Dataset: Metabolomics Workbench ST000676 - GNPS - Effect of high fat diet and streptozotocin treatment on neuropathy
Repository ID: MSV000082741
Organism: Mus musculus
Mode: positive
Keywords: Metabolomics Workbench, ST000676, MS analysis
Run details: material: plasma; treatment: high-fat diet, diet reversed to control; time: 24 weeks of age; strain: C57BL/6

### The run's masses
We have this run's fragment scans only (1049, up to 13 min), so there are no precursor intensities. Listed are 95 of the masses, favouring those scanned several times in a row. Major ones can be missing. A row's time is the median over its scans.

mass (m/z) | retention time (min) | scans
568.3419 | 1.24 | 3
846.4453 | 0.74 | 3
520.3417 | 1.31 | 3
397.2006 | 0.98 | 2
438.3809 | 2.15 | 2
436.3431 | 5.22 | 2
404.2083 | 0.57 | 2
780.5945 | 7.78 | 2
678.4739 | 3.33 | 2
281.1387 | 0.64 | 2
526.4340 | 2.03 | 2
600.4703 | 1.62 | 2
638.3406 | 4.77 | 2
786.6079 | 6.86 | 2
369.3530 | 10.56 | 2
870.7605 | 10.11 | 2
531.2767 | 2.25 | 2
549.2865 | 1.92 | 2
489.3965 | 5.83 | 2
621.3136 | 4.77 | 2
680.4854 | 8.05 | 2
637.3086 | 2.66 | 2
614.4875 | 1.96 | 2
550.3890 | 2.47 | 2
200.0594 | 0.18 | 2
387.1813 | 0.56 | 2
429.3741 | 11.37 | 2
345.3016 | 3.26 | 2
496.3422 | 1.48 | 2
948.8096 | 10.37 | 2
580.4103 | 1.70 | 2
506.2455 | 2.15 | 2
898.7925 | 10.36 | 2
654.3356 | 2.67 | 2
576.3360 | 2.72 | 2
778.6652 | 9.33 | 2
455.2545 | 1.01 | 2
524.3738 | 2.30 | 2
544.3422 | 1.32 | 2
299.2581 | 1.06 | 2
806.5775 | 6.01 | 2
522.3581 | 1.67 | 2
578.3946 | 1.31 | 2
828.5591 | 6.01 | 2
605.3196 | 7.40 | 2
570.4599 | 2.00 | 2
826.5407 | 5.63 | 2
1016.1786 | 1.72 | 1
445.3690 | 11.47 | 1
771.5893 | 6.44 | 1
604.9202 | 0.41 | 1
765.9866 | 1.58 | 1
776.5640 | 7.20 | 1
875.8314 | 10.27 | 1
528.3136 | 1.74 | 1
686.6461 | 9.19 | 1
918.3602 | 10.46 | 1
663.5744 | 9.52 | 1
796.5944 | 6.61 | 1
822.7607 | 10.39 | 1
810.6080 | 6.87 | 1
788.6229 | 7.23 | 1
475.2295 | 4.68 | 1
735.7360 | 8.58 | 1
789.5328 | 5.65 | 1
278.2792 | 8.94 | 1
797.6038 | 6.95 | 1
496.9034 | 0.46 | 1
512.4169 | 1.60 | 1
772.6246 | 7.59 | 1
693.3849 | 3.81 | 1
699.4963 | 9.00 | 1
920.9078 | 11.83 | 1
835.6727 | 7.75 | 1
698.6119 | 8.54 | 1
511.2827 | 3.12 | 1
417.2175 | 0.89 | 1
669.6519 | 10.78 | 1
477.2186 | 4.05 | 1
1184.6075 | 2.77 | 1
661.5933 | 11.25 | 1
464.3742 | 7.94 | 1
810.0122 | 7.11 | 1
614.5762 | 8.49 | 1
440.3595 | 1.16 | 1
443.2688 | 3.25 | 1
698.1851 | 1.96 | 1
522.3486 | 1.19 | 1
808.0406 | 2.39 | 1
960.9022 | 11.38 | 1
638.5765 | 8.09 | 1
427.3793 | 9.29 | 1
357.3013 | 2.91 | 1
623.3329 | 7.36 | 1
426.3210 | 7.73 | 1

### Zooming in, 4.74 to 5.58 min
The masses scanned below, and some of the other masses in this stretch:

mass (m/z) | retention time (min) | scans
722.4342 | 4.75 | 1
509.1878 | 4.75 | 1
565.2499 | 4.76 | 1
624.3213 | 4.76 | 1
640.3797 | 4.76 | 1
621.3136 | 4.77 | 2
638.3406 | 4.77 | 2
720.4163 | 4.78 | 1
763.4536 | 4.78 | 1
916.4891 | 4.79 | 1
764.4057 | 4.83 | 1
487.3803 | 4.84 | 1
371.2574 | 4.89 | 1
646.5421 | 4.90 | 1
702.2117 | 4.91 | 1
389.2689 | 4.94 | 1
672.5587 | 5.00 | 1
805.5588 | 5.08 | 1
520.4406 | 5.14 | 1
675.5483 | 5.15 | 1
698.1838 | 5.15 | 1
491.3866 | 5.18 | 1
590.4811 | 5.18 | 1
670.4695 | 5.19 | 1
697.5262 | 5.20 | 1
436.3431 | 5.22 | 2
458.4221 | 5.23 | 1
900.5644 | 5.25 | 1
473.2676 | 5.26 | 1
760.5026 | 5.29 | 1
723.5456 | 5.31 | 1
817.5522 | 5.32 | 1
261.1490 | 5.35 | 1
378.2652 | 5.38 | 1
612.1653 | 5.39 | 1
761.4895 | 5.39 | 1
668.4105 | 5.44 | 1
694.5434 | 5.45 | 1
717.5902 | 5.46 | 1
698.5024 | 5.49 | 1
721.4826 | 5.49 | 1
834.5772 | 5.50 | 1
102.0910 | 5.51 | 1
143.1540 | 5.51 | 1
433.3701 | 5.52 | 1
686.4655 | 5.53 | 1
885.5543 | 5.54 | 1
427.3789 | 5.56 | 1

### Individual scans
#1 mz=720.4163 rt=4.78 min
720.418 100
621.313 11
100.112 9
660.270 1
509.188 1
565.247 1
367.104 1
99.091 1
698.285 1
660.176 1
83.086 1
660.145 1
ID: By mass alone: 100.112 C6H14N+, 99.091 C5H11N2+, 83.086 C6H11+.

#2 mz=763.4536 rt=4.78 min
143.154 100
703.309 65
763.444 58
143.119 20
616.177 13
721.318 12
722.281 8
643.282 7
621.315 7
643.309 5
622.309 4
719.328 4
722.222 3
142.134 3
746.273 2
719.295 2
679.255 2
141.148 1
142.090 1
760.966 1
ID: By mass alone: 143.154 C8H19N2+, 143.119 C7H15N2O+.

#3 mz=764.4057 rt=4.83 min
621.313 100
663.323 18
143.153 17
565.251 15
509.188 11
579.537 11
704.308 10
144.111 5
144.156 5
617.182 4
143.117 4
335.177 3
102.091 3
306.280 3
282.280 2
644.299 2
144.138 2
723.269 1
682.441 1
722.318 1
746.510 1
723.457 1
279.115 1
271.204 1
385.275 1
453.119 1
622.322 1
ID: By mass alone: 144.111 C6H14N3O+, 143.153 C8H19N2+.

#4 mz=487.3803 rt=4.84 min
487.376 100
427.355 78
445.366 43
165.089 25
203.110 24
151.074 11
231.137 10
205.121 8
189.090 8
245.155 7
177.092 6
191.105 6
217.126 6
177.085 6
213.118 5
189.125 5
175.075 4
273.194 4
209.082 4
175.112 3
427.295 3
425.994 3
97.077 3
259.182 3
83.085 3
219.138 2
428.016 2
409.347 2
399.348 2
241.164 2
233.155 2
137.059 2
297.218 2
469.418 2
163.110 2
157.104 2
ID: Ion formula C31H51O4+; adduct and structure open. Confidence 1.00. Class: Prenol lipids.
Peak assignments: m/z 487.376 C31H51O4+ precursor; m/z 445.366 C29H49O3+; m/z 427.355 C29H47O2+; m/z 245.155 C16H21O2+; m/z 231.137 C15H19O2+; m/z 209.082 C11H13O4+; m/z 205.121 C13H17O2+; m/z 191.105 C12H15O2+; m/z 189.090 C12H13O2+; m/z 177.092 C11H13O2+; m/z 175.112 C12H15O+; m/z 175.075 C11H11O2+; m/z 151.074 C9H11O2+

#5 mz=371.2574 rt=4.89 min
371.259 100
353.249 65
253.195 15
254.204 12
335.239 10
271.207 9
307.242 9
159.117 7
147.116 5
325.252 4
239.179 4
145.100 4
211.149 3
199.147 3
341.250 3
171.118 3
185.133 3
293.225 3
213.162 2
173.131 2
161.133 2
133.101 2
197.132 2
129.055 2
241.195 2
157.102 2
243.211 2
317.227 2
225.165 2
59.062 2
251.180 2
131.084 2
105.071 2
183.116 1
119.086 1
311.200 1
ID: Ion formula probably C24H35O3+. This scan alone may not settle the call. Confidence 0.86.
Peak assignments: m/z 371.259 C24H35O3+ precursor; m/z 353.249 C24H33O2+; m/z 341.250 C23H33O2+; m/z 335.239 C24H31O+; m/z 325.252 C23H33O+; m/z 307.242 C23H31+; m/z 271.207 C19H27O+; m/z 253.195 C19H25+; m/z 239.179 C18H23+; m/z 211.149 C16H19+; m/z 199.147 C15H19+; m/z 171.118 C13H15+; m/z 159.117 C12H15+; m/z 147.116 C11H15+; m/z 145.100 C11H13+

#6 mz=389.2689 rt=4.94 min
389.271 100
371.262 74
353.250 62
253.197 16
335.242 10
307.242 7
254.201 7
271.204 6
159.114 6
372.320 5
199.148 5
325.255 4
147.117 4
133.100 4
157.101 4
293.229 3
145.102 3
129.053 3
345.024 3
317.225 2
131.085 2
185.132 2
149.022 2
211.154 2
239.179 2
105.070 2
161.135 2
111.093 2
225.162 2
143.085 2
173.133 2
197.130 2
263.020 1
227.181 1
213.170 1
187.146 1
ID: Ion formula C24H37O4+; adduct and structure open. This scan alone may not settle the call.

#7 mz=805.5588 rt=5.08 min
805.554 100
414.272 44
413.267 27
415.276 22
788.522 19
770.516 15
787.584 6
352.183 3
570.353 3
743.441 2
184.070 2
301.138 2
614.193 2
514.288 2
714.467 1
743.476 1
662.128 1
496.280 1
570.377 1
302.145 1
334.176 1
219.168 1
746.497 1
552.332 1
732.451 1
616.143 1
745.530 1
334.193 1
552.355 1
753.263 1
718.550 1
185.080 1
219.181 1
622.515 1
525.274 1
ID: Precursor loses NH3 to 788.522, H2O + NH3 to 770.516.

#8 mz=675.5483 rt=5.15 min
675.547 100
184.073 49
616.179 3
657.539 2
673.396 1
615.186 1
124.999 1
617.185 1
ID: Level 3: SM 32:1;O2 | C37H75N2O6P | [M+H]+.
Peak assignments: m/z 675.547 C37H76N2O6P+ precursor; m/z 184.073 C5H15NO4P+

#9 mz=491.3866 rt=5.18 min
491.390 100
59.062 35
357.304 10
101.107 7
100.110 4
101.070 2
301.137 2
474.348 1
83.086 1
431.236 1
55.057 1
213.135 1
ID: By mass alone: 101.107 C5H13N2+, 101.070 C4H9N2O+.

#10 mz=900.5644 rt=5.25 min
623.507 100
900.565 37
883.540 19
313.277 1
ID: Ion C47H83NO13P+, likely [M+NH4]+ of C47H79O13P; structure open. Confidence 0.90. Class: Glycerophospholipids.
Peak assignments: m/z 900.565 C47H83NO13P+ precursor; m/z 883.540 C47H80O13P+

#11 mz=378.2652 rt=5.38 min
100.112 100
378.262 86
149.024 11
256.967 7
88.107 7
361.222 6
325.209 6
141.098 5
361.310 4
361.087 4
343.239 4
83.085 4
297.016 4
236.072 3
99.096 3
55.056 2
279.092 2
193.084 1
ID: Formula candidates: C22H36NO4+ 0.32. By mass alone: 100.112 C6H14N+.

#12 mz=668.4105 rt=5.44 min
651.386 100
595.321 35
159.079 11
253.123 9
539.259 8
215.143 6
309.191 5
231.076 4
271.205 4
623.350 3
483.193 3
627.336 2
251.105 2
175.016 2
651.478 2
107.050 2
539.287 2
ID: Formula candidates: C34H58N3O10+ 0.12; C32H59N3NaO10+ 0.11.

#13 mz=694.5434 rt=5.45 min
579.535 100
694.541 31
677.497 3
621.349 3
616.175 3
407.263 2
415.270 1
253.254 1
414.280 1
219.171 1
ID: Ion formula C37H77NO8P+; adduct and structure open.

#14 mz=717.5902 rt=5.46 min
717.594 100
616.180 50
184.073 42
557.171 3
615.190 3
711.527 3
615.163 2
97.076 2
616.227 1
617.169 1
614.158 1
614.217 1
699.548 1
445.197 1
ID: Ion formula probably C40H82N2O6P+.

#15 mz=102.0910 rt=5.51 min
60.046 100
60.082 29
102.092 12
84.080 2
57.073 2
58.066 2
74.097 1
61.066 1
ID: Ion formula probably C5H12NO+.

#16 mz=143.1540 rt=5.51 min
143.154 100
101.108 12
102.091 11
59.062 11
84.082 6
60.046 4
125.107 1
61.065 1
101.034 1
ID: Ion C8H19N2+, likely [M+H]+ of C8H18N2; structure open.

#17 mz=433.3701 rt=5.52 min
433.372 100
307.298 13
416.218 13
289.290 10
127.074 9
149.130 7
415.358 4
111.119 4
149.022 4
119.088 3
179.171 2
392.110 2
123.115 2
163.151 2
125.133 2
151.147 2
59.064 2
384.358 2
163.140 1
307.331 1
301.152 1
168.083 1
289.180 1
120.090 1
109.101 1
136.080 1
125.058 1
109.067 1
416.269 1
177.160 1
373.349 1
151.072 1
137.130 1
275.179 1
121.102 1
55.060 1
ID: Precursor loses H2O to 415.358. By mass alone: 125.133 C9H17+, 121.102 C9H13+, 109.101 C8H13+.

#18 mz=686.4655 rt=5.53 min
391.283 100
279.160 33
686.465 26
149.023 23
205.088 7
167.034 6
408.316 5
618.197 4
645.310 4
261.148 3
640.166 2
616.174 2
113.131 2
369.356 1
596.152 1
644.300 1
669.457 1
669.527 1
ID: Ion formula probably C40H64NO8+. Another ion of the same compound would help confirm this. Confidence 0.62.
Peak assignments: m/z 686.465 C40H64NO8+ precursor; m/z 391.283 C24H39O4+; m/z 279.160 C16H23O4+; m/z 167.034 C8H7O4+; m/z 149.023 C8H5O3+

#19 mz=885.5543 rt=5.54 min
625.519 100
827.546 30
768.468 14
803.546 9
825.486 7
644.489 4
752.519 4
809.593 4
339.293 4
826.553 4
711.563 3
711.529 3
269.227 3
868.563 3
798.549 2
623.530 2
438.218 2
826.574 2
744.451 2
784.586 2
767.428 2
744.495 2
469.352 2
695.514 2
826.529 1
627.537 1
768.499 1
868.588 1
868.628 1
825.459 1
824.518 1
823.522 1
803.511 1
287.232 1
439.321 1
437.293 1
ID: Ion C47H82O13P+, likely [M+H]+ of C47H81O13P; structure open. Confidence 0.78.
Peak assignments: m/z 825.486 C44H74O12P+

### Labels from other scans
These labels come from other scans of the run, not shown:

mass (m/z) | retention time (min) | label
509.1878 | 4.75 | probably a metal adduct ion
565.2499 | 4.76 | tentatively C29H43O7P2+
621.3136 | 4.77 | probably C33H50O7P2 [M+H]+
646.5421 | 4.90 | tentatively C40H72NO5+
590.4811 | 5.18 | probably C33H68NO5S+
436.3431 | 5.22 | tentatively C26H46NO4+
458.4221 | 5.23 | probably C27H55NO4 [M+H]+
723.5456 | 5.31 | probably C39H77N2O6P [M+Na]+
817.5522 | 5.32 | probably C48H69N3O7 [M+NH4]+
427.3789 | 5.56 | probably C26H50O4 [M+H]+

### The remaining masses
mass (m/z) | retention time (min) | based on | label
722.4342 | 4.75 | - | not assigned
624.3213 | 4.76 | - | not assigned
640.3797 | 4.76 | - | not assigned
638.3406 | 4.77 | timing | probably [M+NH4]+ of the molecule that gives 621.3136 (C33H50O7P2)
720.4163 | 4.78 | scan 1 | not assigned
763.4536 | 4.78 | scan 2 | not assigned
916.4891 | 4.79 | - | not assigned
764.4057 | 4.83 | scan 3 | not assigned
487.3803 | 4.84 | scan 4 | C31H51O4+
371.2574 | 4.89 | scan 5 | tentatively C24H35O3+
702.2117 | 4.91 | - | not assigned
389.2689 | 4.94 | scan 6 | probably C24H37O4+
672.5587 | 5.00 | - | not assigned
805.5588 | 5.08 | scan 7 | not assigned
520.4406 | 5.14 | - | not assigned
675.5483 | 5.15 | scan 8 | SM 32:1;O2, C37H75N2O6P [M+H]+
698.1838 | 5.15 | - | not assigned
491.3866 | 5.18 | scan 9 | not assigned
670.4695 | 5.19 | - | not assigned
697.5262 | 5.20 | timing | probably [M+Na]+ of the molecule that gives 675.5483 (SM 32:1;O2)
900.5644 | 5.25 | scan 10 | probably C47H79O13P [M+NH4]+
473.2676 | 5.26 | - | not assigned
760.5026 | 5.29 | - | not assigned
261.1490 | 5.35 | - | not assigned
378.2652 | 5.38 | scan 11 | not assigned
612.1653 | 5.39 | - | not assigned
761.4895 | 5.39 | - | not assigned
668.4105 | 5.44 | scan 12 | not assigned
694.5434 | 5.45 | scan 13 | probably C37H77NO8P+
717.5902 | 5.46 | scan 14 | tentatively C40H82N2O6P+
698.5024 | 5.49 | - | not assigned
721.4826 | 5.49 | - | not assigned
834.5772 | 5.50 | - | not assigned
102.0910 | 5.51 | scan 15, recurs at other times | tentatively C5H12NO+ (perhaps background, or a peak's tail)
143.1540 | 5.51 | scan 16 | probably C8H18N2 [M+H]+
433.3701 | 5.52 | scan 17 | not assigned
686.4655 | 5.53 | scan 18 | tentatively C40H64NO8+
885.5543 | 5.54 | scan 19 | probably C47H81O13P [M+H]+

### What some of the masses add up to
- At 4.77 min, 2 masses probably come from one molecule, C33H50O7P2: 621.3136 [M+H]+ and 638.3406 [M+NH4]+.
- At 5.15 min, 2 masses probably come from one molecule, SM 32:1;O2 (C37H75N2O6P): 675.5483 [M+H]+ and 697.5262 [M+Na]+.